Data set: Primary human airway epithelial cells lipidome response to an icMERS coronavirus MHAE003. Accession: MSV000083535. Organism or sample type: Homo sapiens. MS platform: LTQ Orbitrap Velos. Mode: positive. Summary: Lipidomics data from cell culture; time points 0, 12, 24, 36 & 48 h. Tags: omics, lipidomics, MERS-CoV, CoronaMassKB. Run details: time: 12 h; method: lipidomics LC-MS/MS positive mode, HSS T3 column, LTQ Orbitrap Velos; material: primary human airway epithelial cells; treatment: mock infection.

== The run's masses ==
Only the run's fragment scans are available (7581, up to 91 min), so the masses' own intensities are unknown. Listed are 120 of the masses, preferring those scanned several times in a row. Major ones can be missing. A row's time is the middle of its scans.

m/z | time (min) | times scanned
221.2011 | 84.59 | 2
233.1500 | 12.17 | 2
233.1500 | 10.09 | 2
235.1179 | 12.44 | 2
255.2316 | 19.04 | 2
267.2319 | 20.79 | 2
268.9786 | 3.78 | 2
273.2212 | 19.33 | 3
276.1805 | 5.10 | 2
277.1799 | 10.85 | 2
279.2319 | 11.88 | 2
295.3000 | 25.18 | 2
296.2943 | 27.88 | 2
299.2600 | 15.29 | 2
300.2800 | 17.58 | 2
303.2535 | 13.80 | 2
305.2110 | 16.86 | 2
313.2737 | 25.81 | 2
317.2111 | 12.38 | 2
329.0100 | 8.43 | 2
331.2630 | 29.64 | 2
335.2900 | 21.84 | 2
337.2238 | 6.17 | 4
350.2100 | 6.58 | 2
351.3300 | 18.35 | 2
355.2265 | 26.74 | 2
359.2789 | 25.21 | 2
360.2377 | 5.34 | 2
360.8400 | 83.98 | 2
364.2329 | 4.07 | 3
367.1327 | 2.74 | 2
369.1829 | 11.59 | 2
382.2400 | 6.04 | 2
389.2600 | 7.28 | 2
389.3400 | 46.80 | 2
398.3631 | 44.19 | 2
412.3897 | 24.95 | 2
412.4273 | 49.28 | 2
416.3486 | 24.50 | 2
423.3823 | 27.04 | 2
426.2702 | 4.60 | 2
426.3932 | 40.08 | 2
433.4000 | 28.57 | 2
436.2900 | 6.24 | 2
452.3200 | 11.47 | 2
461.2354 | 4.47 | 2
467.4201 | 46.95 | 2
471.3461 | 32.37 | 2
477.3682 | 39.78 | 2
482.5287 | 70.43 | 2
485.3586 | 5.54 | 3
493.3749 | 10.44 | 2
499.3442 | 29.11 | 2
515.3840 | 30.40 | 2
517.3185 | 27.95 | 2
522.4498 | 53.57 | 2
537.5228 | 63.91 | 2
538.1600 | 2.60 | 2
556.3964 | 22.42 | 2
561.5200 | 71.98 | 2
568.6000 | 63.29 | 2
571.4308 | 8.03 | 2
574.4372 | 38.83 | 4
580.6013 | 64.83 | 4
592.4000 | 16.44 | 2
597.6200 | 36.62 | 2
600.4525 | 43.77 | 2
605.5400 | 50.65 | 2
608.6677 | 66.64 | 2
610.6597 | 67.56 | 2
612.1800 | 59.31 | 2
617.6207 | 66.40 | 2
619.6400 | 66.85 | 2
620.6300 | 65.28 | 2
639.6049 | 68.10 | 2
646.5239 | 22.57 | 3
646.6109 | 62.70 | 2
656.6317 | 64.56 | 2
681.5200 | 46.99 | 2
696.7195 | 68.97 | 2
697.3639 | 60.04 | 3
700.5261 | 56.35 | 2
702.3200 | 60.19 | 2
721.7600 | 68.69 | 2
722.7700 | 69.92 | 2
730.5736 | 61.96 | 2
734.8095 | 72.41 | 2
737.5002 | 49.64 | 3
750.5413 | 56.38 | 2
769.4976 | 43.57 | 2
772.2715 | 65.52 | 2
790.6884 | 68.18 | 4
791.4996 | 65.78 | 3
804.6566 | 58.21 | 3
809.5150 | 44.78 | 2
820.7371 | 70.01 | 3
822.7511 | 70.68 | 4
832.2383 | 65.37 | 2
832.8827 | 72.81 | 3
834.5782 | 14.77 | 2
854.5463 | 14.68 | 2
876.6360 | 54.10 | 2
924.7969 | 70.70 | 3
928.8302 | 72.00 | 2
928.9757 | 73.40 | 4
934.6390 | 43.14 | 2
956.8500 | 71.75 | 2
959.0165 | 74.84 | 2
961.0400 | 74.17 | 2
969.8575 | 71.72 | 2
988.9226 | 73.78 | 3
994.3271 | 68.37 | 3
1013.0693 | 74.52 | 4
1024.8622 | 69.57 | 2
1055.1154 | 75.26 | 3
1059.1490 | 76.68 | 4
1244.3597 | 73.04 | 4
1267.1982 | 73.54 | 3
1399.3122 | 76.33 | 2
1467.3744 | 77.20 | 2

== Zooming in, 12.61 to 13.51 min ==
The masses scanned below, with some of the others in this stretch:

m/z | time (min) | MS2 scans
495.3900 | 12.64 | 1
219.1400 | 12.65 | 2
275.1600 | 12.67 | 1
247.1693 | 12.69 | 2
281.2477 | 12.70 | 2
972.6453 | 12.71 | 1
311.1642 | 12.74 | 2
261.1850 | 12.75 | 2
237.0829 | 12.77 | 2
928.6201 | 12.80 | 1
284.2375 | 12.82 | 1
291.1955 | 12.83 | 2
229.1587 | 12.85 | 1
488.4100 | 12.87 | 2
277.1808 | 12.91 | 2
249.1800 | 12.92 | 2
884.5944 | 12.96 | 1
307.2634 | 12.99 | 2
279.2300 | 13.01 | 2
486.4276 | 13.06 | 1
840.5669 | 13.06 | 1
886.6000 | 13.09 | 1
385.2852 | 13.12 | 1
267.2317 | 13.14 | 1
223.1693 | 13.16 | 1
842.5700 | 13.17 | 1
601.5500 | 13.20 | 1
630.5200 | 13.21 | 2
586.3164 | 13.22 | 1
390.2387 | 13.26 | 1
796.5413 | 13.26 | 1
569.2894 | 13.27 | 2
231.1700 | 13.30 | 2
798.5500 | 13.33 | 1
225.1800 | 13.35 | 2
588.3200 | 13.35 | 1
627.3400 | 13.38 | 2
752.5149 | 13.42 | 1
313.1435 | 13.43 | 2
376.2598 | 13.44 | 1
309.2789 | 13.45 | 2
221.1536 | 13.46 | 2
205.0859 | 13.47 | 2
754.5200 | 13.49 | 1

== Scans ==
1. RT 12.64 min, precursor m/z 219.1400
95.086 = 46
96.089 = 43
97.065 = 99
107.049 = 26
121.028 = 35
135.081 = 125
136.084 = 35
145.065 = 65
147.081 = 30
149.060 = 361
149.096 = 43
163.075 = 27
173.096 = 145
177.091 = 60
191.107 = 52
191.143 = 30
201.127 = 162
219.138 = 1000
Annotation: Likely formula C14H18O2 ([M+H]+, ion C14H19O2+).
Fragment ions:
- m/z 219.138 C14H19O2+ precursor
- m/z 201.127 C14H17O+ (H2O lost)
- m/z 191.143 C13H19O+ (CO lost)
- m/z 191.107 C12H15O2+ (C2H4 lost)
- m/z 177.091 C11H13O2+ (C3H6 lost)
- m/z 173.096 C12H13O+ (C2H6O lost)
- m/z 163.075 C10H11O2+ (C4H8 lost)
- m/z 149.096 C10H13O+ (C4H6O lost)
- m/z 149.060 C9H9O2+ (C5H10 lost)
- m/z 147.081 C10H11O+ (C4H8O lost)
- m/z 145.065 C10H9O+ (C4H10O lost)
- m/z 135.081 C9H11O+ (C5H8O lost)
- m/z 121.028 C7H5O2+ (C7H14 lost)
- m/z 107.049 C7H7O+
- m/z 97.065 C6H9O+
- m/z 95.086 C7H11+

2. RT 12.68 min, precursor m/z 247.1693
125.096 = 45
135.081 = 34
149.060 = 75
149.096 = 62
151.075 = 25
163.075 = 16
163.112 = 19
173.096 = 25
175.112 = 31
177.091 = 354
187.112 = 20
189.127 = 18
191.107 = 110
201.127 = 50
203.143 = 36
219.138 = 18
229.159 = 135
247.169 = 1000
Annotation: Composition C16H23O2+; not identified further.
Fragment ions:
- m/z 247.169 C16H23O2+ precursor
- m/z 229.159 C16H21O+ (H2O lost)
- m/z 219.138 C14H19O2+ (C2H4 lost)
- m/z 203.143 C14H19O+ (C2H4O lost)
- m/z 201.127 C14H17O+ (C2H6O lost)
- m/z 191.107 C12H15O2+ (C4H8 lost)
- m/z 189.127 C13H17O+ (C3H6O lost)
- m/z 187.112 C13H15O+ (C3H8O lost)
- m/z 177.091 C11H13O2+ (C5H10 lost)
- m/z 175.112 C12H15O+ (C4H8O lost)
- m/z 173.096 C12H13O+ (C4H10O lost)
- m/z 163.112 C11H15O+ (C5H8O lost)
- m/z 163.075 C10H11O2+ (C6H12 lost)
- m/z 151.075 C9H11O2+ (C7H12 lost)
- m/z 149.096 C10H13O+ (C6H10O lost)
- m/z 149.060 C9H9O2+ (C7H14 lost)
- m/z 135.081 C9H11O+
- m/z 125.096 C8H13O+

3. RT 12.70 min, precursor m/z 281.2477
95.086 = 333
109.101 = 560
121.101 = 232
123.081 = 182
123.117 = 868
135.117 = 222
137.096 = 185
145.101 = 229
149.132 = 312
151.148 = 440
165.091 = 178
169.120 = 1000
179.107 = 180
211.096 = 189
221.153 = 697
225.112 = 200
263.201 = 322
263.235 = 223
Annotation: Composition C18H33O2+; not identified further.
Fragment ions:
- m/z 151.148 C11H19+
- m/z 149.132 C11H17+
- m/z 145.101 C11H13+
- m/z 137.096 C9H13O+
- m/z 135.117 C10H15+
- m/z 123.117 C9H15+
- m/z 123.081 C8H11O+
- m/z 121.101 C9H13+
- m/z 109.101 C8H13+
- m/z 95.086 C7H11+

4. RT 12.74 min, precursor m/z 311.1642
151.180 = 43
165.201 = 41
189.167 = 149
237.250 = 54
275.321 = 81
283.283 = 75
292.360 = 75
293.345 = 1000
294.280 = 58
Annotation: Composition C20H23O3+; not identified further. A better scan would help confirm this. Some main peaks are unassigned, so the spectrum may be mixed.

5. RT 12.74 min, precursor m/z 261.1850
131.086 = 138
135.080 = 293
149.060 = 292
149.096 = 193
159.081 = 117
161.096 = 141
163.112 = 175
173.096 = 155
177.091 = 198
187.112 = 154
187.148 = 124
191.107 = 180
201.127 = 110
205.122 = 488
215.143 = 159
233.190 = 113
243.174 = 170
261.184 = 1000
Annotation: Composition C17H25O2+; not identified further.
Ranked candidates for C17H24O2 [M+H]+:
- falcarindiol, C=CC(O)C#CC#CC(O)C=CCCCCCCC (14%)
- 3,6a-diethyl-2,3,5,6,8,9-hexahydro-1H-benzo[f]chromen-7-one, CCC1CCC2=C(CCC3(CC)C(=O)CCC=C23)O1 (3%)
- not listed (83%)
Fragment ions:
- m/z 261.184 C17H25O2+ precursor
- m/z 243.174 C17H23O+ (H2O lost)
- m/z 233.190 C16H25O+ (CO lost)
- m/z 215.143 C15H19O+ (C2H6O lost)
- m/z 205.122 C13H17O2+ (C4H8 lost)
- m/z 201.127 C14H17O+ (C3H8O lost)
- m/z 191.107 C12H15O2+ (C5H10 lost)
- m/z 187.148 C14H19+ (C3H6O2 lost)
- m/z 187.112 C13H15O+ (C4H10O lost)
- m/z 177.091 C11H13O2+ (C6H12 lost)
- m/z 173.096 C12H13O+ (C5H12O lost)
- m/z 163.112 C11H15O+ (C6H10O lost)
- m/z 161.096 C11H13O+
- m/z 159.081 C11H11O+
- m/z 149.096 C10H13O+
- m/z 149.060 C9H9O2+
- m/z 135.080 C9H11O+
- m/z 131.086 C10H11+

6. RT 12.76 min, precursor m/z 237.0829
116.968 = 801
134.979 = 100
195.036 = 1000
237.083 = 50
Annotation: Reads as inorganic or metal-containing ion.

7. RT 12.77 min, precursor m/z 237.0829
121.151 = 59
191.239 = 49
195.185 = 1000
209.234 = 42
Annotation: Reads as inorganic or metal-containing ion. A better scan would help confirm this.

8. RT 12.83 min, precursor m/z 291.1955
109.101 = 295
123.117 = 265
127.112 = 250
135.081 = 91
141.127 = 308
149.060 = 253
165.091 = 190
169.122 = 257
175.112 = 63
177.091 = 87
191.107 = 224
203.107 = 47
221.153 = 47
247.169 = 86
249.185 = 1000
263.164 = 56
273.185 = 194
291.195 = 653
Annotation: Composition C18H27O3+; not identified further.
Fragment ions:
- m/z 291.195 C18H27O3+ precursor
- m/z 273.185 C18H25O2+ (H2O lost)
- m/z 263.164 C16H23O3+ (C2H4 lost)
- m/z 249.185 C16H25O2+ (C2H2O lost)
- m/z 247.169 C16H23O2+ (C2H4O lost)
- m/z 221.153 C14H21O2+ (C4H6O lost)
- m/z 203.107 C13H15O2+ (C5H12O lost)
- m/z 191.107 C12H15O2+
- m/z 177.091 C11H13O2+
- m/z 175.112 C12H15O+
- m/z 169.122 C10H17O2+
- m/z 165.091 C10H13O2+
- m/z 149.060 C9H9O2+
- m/z 141.127 C9H17O+
- m/z 135.081 C9H11O+
- m/z 127.112 C8H15O+
- m/z 123.117 C9H15+
- m/z 109.101 C8H13+

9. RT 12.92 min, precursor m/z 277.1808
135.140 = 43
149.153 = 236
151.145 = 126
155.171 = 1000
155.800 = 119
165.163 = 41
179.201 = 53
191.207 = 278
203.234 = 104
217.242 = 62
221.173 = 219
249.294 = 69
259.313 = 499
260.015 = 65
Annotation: Composition C17H25O3+; not identified further. A better scan would help confirm this. Some main peaks are unassigned, so the spectrum may be mixed.

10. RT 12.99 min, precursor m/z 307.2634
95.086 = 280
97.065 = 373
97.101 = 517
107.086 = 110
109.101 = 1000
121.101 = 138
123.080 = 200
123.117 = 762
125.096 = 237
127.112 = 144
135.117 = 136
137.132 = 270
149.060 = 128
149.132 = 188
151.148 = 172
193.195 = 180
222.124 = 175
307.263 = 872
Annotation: Likely formula C20H34O2 ([M+H]+, ion C20H35O2+).
Fragment ions:
- m/z 307.263 C20H35O2+ precursor
- m/z 193.195 C14H25+
- m/z 151.148 C11H19+
- m/z 149.132 C11H17+
- m/z 137.132 C10H17+
- m/z 135.117 C10H15+
- m/z 127.112 C8H15O+
- m/z 125.096 C8H13O+
- m/z 123.117 C9H15+
- m/z 123.080 C8H11O+
- m/z 121.101 C9H13+
- m/z 109.101 C8H13+
- m/z 107.086 C8H11+
- m/z 97.101 C7H13+
- m/z 97.065 C6H9O+
- m/z 95.086 C7H11+

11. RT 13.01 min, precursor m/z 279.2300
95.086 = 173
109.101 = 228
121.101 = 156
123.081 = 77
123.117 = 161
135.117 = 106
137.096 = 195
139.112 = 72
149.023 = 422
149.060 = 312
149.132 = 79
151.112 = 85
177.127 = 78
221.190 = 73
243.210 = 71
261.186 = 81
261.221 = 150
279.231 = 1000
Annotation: Ion formula probably C18H31O2+.
Fragment ions:
- m/z 279.231 C18H31O2+ precursor
- m/z 261.221 C18H29O+ (H2O lost)
- m/z 243.210 C18H27+ (2 H2O lost)
- m/z 221.190 C15H25O+ (C3H6O lost)
- m/z 177.127 C12H17O+
- m/z 151.112 C10H15O+
- m/z 149.132 C11H17+
- m/z 139.112 C9H15O+
- m/z 137.096 C9H13O+
- m/z 135.117 C10H15+
- m/z 123.117 C9H15+
- m/z 123.081 C8H11O+
- m/z 121.101 C9H13+
- m/z 109.101 C8H13+
- m/z 95.086 C7H11+

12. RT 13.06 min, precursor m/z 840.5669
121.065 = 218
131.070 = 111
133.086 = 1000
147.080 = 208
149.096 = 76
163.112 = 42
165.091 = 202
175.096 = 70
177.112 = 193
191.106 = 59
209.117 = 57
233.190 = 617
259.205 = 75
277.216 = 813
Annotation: Likely formula C42H78O15 ([M+NH4]+, ion C42H82NO15+).
Ranked candidates for C42H78O15 [M+NH4]+:
- Triton X-100.14, CC(C)(C)CC(C)(C)c1ccc(OCCOCCOCCOCCOCCOCCOCCOCCOCCOCCOCCOCCOCCOCCO)cc1 (45%)
- CCCCCCCCc1ccc(OCCOCCOCCOCCOCCOCCOCCOCCOCCOCCOCCOCCOCCOCCO)cc1 (15%)
- not listed (40%)
Fragment ions:
- m/z 277.216 C18H29O2+
- m/z 259.205 C18H27O+
- m/z 233.190 C16H25O+
- m/z 209.117 C12H17O3+
- m/z 191.106 C12H15O2+
- m/z 177.112 C8H17O4+
- m/z 175.096 C8H15O4+
- m/z 165.091 C10H13O2+
- m/z 163.112 C11H15O+
- m/z 149.096 C10H13O+
- m/z 147.080 C10H11O+
- m/z 133.086 C6H13O3+
- m/z 131.070 C6H11O3+
- m/z 121.065 C8H9O+

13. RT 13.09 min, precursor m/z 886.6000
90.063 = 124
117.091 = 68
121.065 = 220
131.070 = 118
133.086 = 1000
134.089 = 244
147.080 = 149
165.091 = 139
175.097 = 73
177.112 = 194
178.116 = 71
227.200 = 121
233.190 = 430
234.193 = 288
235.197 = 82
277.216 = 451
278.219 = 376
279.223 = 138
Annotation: Ion formula probably C44H86NO16+. The selected precursor is its M+2 isotope peak.

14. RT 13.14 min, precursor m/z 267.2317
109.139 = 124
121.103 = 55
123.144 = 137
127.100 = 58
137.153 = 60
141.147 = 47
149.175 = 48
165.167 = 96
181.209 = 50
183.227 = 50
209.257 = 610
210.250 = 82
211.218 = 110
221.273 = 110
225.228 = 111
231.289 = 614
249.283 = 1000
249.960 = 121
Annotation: Ion formula probably C17H31O2+. Some main peaks are unassigned, so the spectrum may be mixed.

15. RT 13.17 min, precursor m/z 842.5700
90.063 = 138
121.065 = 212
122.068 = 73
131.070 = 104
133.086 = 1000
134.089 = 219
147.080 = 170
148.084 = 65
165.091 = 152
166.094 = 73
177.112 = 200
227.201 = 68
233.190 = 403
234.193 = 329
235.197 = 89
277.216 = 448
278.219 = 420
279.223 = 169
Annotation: Ion formula probably C42H82NO15+. The selected precursor is its M+2 isotope peak.

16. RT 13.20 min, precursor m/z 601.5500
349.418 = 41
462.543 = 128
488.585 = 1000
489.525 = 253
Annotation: Reads as inorganic or metal-containing ion.

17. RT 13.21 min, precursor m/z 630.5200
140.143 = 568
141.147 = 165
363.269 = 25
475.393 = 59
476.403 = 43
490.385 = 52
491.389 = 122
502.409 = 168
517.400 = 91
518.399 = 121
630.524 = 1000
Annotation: Reads as inorganic or metal-containing ion. A better scan would help confirm this.

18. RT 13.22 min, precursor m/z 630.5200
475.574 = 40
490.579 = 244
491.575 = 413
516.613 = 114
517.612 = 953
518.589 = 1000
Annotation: Reads as inorganic or metal-containing ion. A better scan would help confirm this.

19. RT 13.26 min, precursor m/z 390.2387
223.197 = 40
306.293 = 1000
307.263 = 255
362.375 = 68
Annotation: Ion formula probably C21H32N3O4+. A better scan would help confirm this. Some main peaks are unassigned, so the spectrum may be mixed.

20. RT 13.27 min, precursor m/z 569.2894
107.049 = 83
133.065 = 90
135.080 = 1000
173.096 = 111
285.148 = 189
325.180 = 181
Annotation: Tentatively CC(C)(c1ccc(O)cc1)c1ccc(OCC(O)COc2ccc(C(C)(C)c3ccc(OCC4CO4)cc3)cc2)cc1 or a related isomer (C36H40O6, [M+H]+). Likely class: Benzene and substituted derivatives.
Fragment ions:
- m/z 325.180 C21H25O3+
- m/z 285.148 C18H21O3+
- m/z 173.096 C12H13O+
- m/z 135.080 C9H11O+
- m/z 133.065 C9H9O+
- m/z 107.049 C7H7O+

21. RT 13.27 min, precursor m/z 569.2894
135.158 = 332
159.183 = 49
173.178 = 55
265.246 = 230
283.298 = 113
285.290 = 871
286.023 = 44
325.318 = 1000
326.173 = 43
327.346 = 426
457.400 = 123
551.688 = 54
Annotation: Ion formula probably C36H41O6+. A better scan would help confirm this. Some main peaks are unassigned, so the spectrum may be mixed.

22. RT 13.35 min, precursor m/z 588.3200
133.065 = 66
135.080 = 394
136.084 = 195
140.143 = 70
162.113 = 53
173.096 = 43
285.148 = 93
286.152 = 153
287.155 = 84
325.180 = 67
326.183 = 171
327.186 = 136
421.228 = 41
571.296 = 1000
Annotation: Mass differences fit NH3 to 571.296. Low-mass fragments fit 140.143 C9H18N+. No confident formula. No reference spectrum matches.

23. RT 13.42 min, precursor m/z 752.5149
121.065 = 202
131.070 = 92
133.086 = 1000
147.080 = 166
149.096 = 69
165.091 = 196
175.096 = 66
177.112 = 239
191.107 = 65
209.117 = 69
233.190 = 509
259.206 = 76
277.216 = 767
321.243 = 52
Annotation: Tentatively CC(C)(C)CC(C)(C)c1ccc(OCCOCCOCCOCCOCCOCCOCCOCCOCCOCCOCCOCCO)cc1 or a related isomer (C38H70O13, [M+NH4]+).
Ranked candidates for C38H70O13 [M+NH4]+:
- CC(C)(C)CC(C)(C)c1ccc(OCCOCCOCCOCCOCCOCCOCCOCCOCCOCCOCCOCCO)cc1 (42%)
- CCCCCCCCc1ccc(OCCOCCOCCOCCOCCOCCOCCOCCOCCOCCOCCOCCO)cc1 (17%)
- not listed (41%)
Fragment ions:
- m/z 321.243 C20H33O3+
- m/z 277.216 C18H29O2+
- m/z 259.206 C18H27O+
- m/z 233.190 C16H25O+
- m/z 209.117 C12H17O3+
- m/z 191.107 C12H15O2+
- m/z 177.112 C8H17O4+
- m/z 175.096 C8H15O4+
- m/z 165.091 C10H13O2+
- m/z 149.096 C10H13O+
- m/z 147.080 C10H11O+
- m/z 133.086 C6H13O3+
- m/z 131.070 C6H11O3+
- m/z 121.065 C8H9O+

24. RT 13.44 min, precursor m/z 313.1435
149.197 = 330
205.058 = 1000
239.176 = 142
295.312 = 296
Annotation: Composition C19H21O4+; not identified further. A better scan would help confirm this. Some main peaks are unassigned, so the spectrum may be mixed.

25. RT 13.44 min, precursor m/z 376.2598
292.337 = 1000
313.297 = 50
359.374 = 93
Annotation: Ion formula probably C21H34N3O3+. A better scan would help confirm this.

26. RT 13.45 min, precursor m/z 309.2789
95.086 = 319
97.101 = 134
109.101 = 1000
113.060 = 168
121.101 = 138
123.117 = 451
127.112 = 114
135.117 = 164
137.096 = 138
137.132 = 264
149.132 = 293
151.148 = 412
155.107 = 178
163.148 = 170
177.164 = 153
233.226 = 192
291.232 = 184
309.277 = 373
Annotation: Likely formula C20H36O2 ([M+H]+, ion C20H37O2+).
Fragment ions:
- m/z 309.277 C20H37O2+ precursor
- m/z 233.226 C17H29+ (C3H8O2 lost)
- m/z 177.164 C13H21+
- m/z 163.148 C12H19+
- m/z 155.107 C9H15O2+
- m/z 151.148 C11H19+
- m/z 149.132 C11H17+
- m/z 137.132 C10H17+
- m/z 137.096 C9H13O+
- m/z 135.117 C10H15+
- m/z 127.112 C8H15O+
- m/z 123.117 C9H15+
- m/z 121.101 C9H13+
- m/z 113.060 C6H9O2+
- m/z 109.101 C8H13+
- m/z 97.101 C7H13+
- m/z 95.086 C7H11+

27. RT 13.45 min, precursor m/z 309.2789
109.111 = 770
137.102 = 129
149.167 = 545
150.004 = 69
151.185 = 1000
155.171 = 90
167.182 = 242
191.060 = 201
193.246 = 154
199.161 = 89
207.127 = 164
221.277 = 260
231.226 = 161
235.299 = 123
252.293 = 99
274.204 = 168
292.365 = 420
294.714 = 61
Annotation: Composition C20H37O2+; not identified further. A better scan would help confirm this. Some main peaks are unassigned, so the spectrum may be mixed.

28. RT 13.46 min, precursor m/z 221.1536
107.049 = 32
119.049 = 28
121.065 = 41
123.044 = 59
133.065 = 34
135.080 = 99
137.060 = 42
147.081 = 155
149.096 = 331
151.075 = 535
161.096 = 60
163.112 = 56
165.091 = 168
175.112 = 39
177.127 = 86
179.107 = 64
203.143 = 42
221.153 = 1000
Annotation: Likely formula C14H20O2 ([M+H]+, ion C14H21O2+). Likely class: Organooxygen compounds.
Fragment ions:
- m/z 221.153 C14H21O2+ precursor
- m/z 203.143 C14H19O+ (H2O lost)
- m/z 179.107 C11H15O2+ (C3H6 lost)
- m/z 177.127 C12H17O+ (C2H4O lost)
- m/z 175.112 C12H15O+ (C2H6O lost)
- m/z 165.091 C10H13O2+ (C4H8 lost)
- m/z 163.112 C11H15O+ (C3H6O lost)
- m/z 161.096 C11H13O+ (C3H8O lost)
- m/z 151.075 C9H11O2+ (C5H10 lost)
- m/z 149.096 C10H13O+ (C4H8O lost)
- m/z 147.081 C10H11O+ (C4H10O lost)
- m/z 137.060 C8H9O2+ (C6H12 lost)
- m/z 135.080 C9H11O+ (C5H10O lost)
- m/z 133.065 C9H9O+ (C5H12O lost)
- m/z 123.044 C7H7O2+ (C7H14 lost)
- m/z 121.065 C8H9O+
- m/z 119.049 C8H7O+
- m/z 107.049 C7H7O+

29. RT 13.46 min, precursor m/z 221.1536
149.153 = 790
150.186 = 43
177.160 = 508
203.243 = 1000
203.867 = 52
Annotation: Composition C14H21O2+; not identified further. A better scan would help confirm this.

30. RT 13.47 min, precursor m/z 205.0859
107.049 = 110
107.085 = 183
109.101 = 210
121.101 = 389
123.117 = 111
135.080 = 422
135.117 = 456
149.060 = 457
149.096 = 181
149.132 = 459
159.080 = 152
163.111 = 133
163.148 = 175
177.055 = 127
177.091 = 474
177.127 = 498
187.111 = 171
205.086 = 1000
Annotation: Ion formula probably C12H13O3+.

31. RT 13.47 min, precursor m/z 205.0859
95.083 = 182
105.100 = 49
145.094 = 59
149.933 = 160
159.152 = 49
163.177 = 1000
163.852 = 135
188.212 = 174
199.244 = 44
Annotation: Ion formula probably C12H13O3+. A better scan would help confirm this. Some main peaks are unassigned, so the spectrum may be mixed.

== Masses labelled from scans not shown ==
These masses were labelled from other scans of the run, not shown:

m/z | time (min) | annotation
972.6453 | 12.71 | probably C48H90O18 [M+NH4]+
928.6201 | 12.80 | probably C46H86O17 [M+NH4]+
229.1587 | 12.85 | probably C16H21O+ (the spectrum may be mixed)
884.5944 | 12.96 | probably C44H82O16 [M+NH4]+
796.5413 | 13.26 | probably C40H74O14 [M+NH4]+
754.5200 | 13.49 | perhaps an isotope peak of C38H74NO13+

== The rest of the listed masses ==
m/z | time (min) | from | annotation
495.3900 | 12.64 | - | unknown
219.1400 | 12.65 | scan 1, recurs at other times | probably C14H18O2 [M+H]+ (perhaps background, or a peak's tail)
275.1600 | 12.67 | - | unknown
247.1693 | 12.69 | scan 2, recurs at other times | C16H23O2+ (perhaps background, or a peak's tail)
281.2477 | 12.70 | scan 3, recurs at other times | C18H33O2+ (perhaps background, or a peak's tail)
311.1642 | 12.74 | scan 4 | probably C20H23O3+ (the spectrum may be mixed)
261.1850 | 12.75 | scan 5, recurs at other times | C17H25O2+ (perhaps background, or a peak's tail)
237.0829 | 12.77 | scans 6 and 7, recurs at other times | probably an inorganic or metal-containing ion (perhaps background, or a peak's tail)
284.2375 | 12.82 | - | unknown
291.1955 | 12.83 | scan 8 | C18H27O3+
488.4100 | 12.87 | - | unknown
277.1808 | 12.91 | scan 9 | probably C17H25O3+ (the spectrum may be mixed)
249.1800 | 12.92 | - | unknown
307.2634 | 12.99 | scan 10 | probably C20H34O2 [M+H]+
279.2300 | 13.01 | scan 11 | tentatively C18H31O2+
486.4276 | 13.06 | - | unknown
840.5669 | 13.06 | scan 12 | probably C42H78O15 [M+NH4]+
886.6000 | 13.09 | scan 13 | perhaps an isotope peak of C44H86NO16+
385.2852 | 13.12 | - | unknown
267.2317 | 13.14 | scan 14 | tentatively C17H31O2+ (the spectrum may be mixed)
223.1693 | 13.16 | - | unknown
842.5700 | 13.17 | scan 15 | perhaps an isotope peak of C42H82NO15+
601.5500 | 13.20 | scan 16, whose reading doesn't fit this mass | unknown
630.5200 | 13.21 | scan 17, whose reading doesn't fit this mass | unknown
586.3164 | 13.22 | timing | probably [M+NH4]+ of the molecule that gives 569.2894 (C36H40O6), usually a lab contaminant
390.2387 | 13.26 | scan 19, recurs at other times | tentatively C21H32N3O4+ (the spectrum may be mixed) (perhaps background, or a peak's tail)
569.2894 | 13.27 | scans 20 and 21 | tentatively CC(C)(c1ccc(O)cc1)c1ccc(OCC(O)COc2ccc(C(C)(C)c3ccc(OCC4CO4)cc3)cc2)cc1 or an isomer, C36H40O6 [M+H]+, usually a lab contaminant
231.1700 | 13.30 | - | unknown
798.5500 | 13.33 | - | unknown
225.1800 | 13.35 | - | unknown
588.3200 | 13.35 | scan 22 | unknown
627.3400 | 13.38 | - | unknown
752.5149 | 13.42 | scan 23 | tentatively CC(C)(C)CC(C)(C)c1ccc(OCCOCCOCCOCCOCCOCCOCCOCCOCCOCCOCCOCCO)cc1 or an isomer, C38H70O13 [M+NH4]+, usually a lab contaminant
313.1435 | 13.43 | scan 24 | probably C19H21O4+ (the spectrum may be mixed)
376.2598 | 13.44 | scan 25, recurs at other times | tentatively C21H34N3O3+ (perhaps background, or a peak's tail)
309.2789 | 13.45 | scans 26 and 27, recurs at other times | probably C20H36O2 [M+H]+ (perhaps background, or a peak's tail)
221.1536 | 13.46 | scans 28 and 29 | probably C14H20O2 [M+H]+
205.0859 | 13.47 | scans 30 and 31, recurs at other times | tentatively C12H13O3+ (perhaps background, or a peak's tail)

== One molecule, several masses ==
- At 13.27 min, 2 masses probably come from one molecule, tentatively CC(C)(c1ccc(O)cc1)c1ccc(OCC(O)COc2ccc(C(C)(C)c3ccc(OCC4CO4)cc3)cc2)cc1 or an isomer (C36H40O6), usually a lab contaminant: 569.2894 [M+H]+ and 586.3164 [M+NH4]+.